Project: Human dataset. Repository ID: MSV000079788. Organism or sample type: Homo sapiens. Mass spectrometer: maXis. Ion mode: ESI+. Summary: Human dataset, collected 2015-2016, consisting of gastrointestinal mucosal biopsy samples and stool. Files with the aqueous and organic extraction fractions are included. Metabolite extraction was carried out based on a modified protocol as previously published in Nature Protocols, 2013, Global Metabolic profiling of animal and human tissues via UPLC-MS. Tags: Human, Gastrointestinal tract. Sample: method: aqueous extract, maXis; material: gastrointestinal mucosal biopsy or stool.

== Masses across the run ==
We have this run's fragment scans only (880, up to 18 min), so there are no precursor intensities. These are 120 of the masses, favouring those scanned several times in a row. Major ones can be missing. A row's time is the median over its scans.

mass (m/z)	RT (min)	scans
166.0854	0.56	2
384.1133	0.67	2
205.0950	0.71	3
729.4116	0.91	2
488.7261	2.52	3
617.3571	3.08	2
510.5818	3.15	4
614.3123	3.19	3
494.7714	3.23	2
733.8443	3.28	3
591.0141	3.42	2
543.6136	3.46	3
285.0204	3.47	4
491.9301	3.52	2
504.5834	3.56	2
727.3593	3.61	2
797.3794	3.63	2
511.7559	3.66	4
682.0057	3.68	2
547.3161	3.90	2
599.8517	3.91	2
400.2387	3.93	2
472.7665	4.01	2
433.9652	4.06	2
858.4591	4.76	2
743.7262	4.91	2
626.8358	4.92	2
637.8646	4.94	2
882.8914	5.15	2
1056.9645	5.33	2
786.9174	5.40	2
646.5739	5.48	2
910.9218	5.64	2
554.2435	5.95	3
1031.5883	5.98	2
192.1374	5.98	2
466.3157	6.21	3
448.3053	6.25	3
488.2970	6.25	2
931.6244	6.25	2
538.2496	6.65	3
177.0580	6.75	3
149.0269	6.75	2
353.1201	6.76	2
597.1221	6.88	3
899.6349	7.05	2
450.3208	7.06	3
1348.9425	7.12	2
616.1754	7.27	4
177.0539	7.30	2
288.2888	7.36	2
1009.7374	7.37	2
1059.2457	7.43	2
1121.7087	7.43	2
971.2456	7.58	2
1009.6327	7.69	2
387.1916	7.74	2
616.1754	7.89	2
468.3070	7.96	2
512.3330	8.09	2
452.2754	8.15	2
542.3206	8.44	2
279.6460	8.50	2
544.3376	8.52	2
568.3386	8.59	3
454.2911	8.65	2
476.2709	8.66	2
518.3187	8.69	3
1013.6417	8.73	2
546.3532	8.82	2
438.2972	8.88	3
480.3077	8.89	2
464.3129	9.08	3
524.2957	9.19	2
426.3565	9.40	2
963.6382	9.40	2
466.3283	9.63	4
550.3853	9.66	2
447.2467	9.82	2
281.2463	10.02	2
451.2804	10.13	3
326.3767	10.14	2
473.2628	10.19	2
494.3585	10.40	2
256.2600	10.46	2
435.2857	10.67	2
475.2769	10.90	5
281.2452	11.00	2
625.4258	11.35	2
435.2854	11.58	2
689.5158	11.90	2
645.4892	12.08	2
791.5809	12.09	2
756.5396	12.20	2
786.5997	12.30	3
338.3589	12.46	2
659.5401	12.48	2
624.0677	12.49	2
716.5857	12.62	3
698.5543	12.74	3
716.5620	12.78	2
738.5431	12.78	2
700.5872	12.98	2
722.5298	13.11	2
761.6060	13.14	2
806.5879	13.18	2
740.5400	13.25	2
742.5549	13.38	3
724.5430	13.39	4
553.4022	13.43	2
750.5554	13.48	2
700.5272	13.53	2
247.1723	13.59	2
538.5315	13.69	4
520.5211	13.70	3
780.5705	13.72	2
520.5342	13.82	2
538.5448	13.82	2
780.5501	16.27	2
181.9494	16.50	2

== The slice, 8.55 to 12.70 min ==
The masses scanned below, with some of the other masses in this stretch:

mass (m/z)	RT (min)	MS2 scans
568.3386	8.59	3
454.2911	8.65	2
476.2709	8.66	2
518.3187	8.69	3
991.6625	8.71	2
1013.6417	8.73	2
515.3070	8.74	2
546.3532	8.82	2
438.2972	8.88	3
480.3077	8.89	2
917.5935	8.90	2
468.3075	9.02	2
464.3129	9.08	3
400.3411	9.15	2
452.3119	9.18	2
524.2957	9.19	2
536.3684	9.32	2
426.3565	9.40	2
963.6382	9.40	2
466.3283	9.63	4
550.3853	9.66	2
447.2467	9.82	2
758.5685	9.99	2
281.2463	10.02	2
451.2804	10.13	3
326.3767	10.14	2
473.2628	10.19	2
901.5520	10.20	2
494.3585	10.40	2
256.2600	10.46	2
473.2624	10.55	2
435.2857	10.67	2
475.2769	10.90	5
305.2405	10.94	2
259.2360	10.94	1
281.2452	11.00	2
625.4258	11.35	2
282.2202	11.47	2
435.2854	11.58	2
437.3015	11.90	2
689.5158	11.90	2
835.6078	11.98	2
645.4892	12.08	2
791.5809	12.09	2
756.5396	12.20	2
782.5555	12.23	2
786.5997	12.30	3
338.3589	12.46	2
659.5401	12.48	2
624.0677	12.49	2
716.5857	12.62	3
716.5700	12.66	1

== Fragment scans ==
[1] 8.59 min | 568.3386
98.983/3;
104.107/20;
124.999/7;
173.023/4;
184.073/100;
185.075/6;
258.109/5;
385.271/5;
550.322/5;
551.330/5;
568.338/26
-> Level 3: LPC 22:6 | C30H50NO7P | [M+H]+.
Peak assignments:
  568.338: C30H51NO7P+ (precursor)
  258.109: C8H21NO6P+
  184.073: C5H15NO4P+
  124.999: C2H6O4P+
  104.107: C5H14NO+

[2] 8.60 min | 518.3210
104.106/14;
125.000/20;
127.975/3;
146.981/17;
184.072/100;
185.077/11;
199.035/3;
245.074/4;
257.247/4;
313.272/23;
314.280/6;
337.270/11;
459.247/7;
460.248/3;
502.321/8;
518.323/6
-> The ion is C24H50NNaO7P+. Class: Glycerophospholipids.
Peak assignments:
  518.323: C24H50NNaO7P+ (precursor)
  459.247: C21H41NaO7P+
  337.270: C19H38NaO3+
  313.272: C19H37O3+
  146.981: C2H5NaO4P+
  104.106: C5H14NO+

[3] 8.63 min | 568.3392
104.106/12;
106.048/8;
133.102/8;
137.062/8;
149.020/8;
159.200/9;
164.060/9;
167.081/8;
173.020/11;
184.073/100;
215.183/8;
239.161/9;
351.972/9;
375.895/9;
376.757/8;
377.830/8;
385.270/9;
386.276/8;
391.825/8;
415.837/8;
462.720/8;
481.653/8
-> [M+H]+ of LPC 22:6, C30H50NO7P (rule-based lipid annotation). The chain is known only by its carbons and double bonds.
Peak assignments:
  184.073: C5H15NO4P+
  173.020: C3H10O6P+
  104.106: C5H14NO+

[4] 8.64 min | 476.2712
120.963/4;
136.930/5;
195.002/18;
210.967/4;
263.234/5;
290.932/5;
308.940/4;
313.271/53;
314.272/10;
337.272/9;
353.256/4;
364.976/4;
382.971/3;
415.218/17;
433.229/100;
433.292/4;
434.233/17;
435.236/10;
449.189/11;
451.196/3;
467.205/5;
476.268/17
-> C21H44NO7P, [M+Na]+: LPE 16:0 or an isomer (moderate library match). (lysophosphatidylethanolamine).
Peak assignments:
  476.268: C21H44NNaO7P+ (precursor)
  433.229: C19H39NaO7P+
  415.218: C19H37NaO6P+
  313.271: C19H37O3+
  195.002: C3H9NaO6P+

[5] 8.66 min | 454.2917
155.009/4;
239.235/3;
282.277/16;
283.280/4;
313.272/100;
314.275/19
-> [M+H]+ of LPE 16:0, C21H44NO7P (rule-based lipid annotation).
Peak assignments:
  313.272: C19H37O3+
  282.277: C18H36NO+

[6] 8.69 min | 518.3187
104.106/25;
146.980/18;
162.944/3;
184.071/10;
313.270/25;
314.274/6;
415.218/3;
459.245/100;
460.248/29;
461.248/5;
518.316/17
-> Lipid LPC 16:0 (C24H50NO7P, [M+Na]+); chains and positions are not fixed.
Peak assignments:
  518.316: C24H50NNaO7P+ (precursor)
  459.245: C21H41NaO7P+
  313.270: C19H37O3+
  146.980: C2H5NaO4P+
  104.106: C5H14NO+

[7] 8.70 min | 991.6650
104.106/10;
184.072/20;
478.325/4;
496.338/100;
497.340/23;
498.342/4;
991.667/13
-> Appears at about the same time as scan 6, and the two masses fit one molecule, C24H50NO7P, as [M+Na]+ there and [2M+H]+ here. That would make the ion C48H101N2O14P2+.
Peak assignments:
  991.667: C48H101N2O14P2+ (precursor)
  478.325: C24H49NO6P+
  184.072: C5H15NO4P+
  104.106: C5H14NO+

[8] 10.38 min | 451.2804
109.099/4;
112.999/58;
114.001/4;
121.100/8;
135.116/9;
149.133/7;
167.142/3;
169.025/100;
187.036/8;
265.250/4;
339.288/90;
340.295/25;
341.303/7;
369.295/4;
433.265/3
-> Tentatively CCCCCCCCC=CCCCCCCCC(=O)OCC(O)COP(=O)(O)OC or a related isomer (C22H43O7P, [M+H]+). Class: Glycerophospholipids.
Peak assignments:
  341.303: C21H41O3+
  339.288: C21H39O3+
  187.036: C4H12O6P+
  169.025: C4H10O5P+
  135.116: C10H15+
  121.100: C9H13+
  112.999: CH6O4P+

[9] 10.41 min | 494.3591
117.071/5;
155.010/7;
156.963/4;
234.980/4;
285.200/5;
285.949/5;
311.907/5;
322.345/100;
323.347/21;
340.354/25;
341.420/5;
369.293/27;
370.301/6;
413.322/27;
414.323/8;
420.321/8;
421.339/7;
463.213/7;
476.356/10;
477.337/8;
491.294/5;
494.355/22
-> A weak lead: LPE O-20:1, C25H52NO6P, [M+H]+.
Peak assignments:
  494.355: C25H53NO6P+ (precursor)
  420.321: C22H47NO4P+
  340.354: C22H46NO+
  322.345: C22H44N+
  155.010: C3H8O5P+

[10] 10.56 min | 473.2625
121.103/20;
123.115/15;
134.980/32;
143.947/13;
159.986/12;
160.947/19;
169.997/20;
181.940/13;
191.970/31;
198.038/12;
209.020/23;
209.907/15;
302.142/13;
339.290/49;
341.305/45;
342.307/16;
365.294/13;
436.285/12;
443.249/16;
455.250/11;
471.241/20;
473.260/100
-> Tentative composition C22H43NaO7P+. This scan alone may not settle the call.

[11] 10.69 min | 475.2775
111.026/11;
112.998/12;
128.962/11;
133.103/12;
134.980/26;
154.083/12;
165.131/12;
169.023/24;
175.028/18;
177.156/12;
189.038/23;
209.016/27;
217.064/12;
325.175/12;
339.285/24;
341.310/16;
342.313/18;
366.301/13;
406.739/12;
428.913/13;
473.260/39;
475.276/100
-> Tentative composition C22H45NaO7P+.

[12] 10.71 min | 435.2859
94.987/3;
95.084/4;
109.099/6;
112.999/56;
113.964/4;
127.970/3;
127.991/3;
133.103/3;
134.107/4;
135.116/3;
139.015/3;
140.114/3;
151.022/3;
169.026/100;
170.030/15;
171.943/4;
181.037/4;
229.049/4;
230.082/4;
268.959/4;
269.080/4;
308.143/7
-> Tentative composition C22H44O6P+. This scan alone may not settle the call.
Peak assignments:
  169.026: C4H10O5P+
  112.999: CH6O4P+
Candidates, with the chance of each:
  (4-octadecanoyloxy-3-oxobutyl)phosphonic acid, CCCCCCCCCCCCCCCCCC(=O)OCC(=O)CCP(=O)(O)O as [M+H]+, p=6%
  CCCCCCCCCCCCCCCCCC(=O)OCC(O)COP(=O)(O)OC as [M+H-H2O]+, p=5%
  something else, p=89%

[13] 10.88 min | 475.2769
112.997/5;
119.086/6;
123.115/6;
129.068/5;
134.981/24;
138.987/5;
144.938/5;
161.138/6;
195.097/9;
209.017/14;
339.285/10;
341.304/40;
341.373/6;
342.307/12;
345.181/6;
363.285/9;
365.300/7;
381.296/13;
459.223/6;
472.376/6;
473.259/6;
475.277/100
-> The ion is C22H45NaO7P+.

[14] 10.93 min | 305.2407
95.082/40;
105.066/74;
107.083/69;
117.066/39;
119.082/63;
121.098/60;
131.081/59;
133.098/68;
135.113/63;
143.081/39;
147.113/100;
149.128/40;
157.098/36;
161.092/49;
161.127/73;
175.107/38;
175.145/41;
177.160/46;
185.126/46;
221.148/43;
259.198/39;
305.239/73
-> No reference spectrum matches. No confident formula. Precursor loses C2H6O to 259.198. Small ions: 161.127 C7H17N2O2+.

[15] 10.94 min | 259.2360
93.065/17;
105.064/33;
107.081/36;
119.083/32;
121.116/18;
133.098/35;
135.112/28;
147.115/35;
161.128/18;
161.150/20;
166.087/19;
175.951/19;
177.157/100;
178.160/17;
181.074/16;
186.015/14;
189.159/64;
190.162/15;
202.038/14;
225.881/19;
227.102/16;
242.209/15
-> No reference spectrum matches. No confident formula. Precursor loses NH3 to 242.209. Small ions: 161.128 C7H17N2O2+, 135.112 C5H15N2O2+, 107.081 C3H11N2O2+, 105.064 C3H9N2O2+.

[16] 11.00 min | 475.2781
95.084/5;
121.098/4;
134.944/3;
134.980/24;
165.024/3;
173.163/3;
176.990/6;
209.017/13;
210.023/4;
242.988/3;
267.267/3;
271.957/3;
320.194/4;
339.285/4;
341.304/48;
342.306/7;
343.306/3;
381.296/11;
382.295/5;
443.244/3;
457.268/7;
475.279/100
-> Ion C22H45NaO7P+, likely [M+Na]+ of C22H45O7P; structure open. Class: Glycerophospholipids.
Peak assignments:
  475.279: C22H45NaO7P+ (precursor)
  457.268: C22H43NaO6P+
  381.296: C21H42NaO4+
  341.304: C21H41O3+
  339.285: C19H40NaO3+
  267.267: C18H35O+
  209.017: C4H11NaO6P+
  134.980: CH5NaO4P+

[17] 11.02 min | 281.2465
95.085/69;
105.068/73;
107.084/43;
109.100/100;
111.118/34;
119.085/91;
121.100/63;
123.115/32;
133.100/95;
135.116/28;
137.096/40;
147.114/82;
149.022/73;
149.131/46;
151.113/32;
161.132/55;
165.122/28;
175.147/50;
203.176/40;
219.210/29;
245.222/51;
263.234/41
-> The ion is C18H33O2+. This scan alone may not settle the call.

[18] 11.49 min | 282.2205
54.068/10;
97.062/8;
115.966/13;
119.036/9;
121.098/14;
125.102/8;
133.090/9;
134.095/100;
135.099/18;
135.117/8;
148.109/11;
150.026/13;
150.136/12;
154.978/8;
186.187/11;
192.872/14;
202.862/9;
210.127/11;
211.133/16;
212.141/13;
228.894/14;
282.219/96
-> Ion C20H28N+, likely [M+H]+ of C20H27N; structure open.

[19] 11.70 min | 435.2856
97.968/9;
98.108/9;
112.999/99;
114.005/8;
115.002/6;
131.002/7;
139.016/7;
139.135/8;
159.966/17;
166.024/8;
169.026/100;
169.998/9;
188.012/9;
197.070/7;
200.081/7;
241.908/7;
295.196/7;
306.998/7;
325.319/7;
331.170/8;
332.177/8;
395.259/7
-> Tentative composition C22H44O6P+.
Peak assignments:
  169.026: C4H10O5P+
  139.016: C3H8O4P+
  112.999: CH6O4P+
Candidates, with the chance of each:
  CCCCCCCCCCCCCCCCCC(=O)OCC(O)COP(=O)(O)OC as [M+H-H2O]+, p=23%
  (4-octadecanoyloxy-3-oxobutyl)phosphonic acid, CCCCCCCCCCCCCCCCCC(=O)OCC(=O)CCP(=O)(O)O as [M+H]+, p=6%
  something else, p=71%

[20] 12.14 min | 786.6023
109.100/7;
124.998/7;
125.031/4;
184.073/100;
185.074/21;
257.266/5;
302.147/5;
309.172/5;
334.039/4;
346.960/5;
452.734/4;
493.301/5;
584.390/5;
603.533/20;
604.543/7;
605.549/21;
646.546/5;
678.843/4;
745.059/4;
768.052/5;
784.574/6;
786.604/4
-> The ion is C44H85NO8P+. Class: Glycerophospholipids. This scan alone may not settle the call.
Peak assignments:
  786.604: C44H85NO8P+ (precursor)
  604.543: C42H70NO+
  184.073: C5H15NO4P+
  124.998: C2H6O4P+
  109.100: C8H13+

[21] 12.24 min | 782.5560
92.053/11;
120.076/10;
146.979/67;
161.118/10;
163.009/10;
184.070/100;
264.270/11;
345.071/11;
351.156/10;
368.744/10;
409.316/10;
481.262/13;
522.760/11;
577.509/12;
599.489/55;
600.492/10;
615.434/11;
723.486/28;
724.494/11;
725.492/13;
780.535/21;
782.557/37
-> Tentative composition C42H80NNaO8P+. What was isolated is the M+2 isotope of that ion.

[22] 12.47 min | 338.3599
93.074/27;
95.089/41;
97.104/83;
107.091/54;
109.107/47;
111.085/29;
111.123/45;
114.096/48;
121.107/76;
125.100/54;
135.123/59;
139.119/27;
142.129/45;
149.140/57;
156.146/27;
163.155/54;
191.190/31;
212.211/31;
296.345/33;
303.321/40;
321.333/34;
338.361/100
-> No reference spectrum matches. No confident formula. Precursor loses NH3 to 321.333, H2O + NH3 to 303.321.

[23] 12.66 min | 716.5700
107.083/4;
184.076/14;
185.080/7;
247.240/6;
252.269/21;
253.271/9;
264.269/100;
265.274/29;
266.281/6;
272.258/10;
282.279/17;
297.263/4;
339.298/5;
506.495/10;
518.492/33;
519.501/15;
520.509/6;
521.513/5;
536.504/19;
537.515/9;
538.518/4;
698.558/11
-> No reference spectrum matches. No confident formula. Precursor loses H2O to 698.558, C6H12O6 to 536.504.

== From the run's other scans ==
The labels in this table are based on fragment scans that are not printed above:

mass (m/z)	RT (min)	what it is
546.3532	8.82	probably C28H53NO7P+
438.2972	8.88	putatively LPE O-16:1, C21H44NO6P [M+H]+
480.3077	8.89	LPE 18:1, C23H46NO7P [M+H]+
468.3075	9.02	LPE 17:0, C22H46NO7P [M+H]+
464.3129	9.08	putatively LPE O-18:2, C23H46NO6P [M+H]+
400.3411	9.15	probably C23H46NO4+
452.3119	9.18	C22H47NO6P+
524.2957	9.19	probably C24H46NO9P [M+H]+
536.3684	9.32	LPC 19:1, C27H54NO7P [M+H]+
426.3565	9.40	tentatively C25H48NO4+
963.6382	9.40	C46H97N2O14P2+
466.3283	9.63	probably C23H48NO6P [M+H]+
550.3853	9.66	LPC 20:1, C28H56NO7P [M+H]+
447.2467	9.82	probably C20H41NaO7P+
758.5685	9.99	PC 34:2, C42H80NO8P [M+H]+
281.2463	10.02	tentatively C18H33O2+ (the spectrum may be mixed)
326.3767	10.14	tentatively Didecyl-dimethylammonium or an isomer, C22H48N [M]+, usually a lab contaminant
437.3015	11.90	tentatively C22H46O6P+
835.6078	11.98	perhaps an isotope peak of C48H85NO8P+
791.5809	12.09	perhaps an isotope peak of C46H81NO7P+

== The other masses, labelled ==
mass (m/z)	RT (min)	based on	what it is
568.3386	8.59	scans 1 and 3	LPC 22:6, C30H50NO7P [M+H]+
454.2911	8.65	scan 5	LPE 16:0, C21H44NO7P [M+H]+
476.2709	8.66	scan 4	tentatively LPE 16:0 or an isomer, C21H44NO7P [M+Na]+
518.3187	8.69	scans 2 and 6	LPC 16:0, C24H50NO7P [M+Na]+
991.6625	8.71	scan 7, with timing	probably [2M+H]+ of the molecule that gives 518.3187 (LPC 16:0)
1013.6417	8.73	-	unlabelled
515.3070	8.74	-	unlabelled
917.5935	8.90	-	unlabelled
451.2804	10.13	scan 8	tentatively CCCCCCCCC=CCCCCCCCC(=O)OCC(O)COP(=O)(O)OC or an isomer, C22H43O7P [M+H]+
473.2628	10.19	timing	probably [M+Na]+ of the molecule that gives 451.2804 (tentatively CCCCCCCCC=CCCCCCCCC(=O)OCC(O)COP(=O)(O)OC or an isomer)
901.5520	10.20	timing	probably [2M+H]+ of the molecule that gives 451.2804 (tentatively CCCCCCCCC=CCCCCCCCC(=O)OCC(O)COP(=O)(O)OC or an isomer)
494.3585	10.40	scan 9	tentatively LPE O-20:1, C25H52NO6P [M+H]+
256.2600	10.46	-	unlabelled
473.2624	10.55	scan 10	tentatively C22H43NaO7P+
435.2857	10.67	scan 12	tentatively C22H44O6P+
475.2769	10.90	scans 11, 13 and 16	probably C22H45O7P [M+Na]+
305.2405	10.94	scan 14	unlabelled
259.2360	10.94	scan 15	unlabelled
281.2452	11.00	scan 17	probably C18H33O2+
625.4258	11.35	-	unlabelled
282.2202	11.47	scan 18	probably C20H27N [M+H]+
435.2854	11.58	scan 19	tentatively C22H44O6P+
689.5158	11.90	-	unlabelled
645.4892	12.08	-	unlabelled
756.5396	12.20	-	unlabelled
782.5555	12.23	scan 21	perhaps an isotope peak of C42H80NNaO8P+
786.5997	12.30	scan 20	probably C44H85NO8P+
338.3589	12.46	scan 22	unlabelled
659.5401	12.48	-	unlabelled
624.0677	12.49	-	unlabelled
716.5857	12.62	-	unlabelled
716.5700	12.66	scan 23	unlabelled

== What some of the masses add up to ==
- At 8.69 min, 2 masses probably come from one molecule, LPC 16:0 (C24H50NO7P): 518.3187 [M+Na]+ and 991.6625 [2M+H]+.
- At 10.13 min, 3 masses probably come from one molecule, tentatively CCCCCCCCC=CCCCCCCCC(=O)OCC(O)COP(=O)(O)OC or an isomer (C22H43O7P): 451.2804 [M+H]+, 473.2628 [M+Na]+ and 901.5520 [2M+H]+.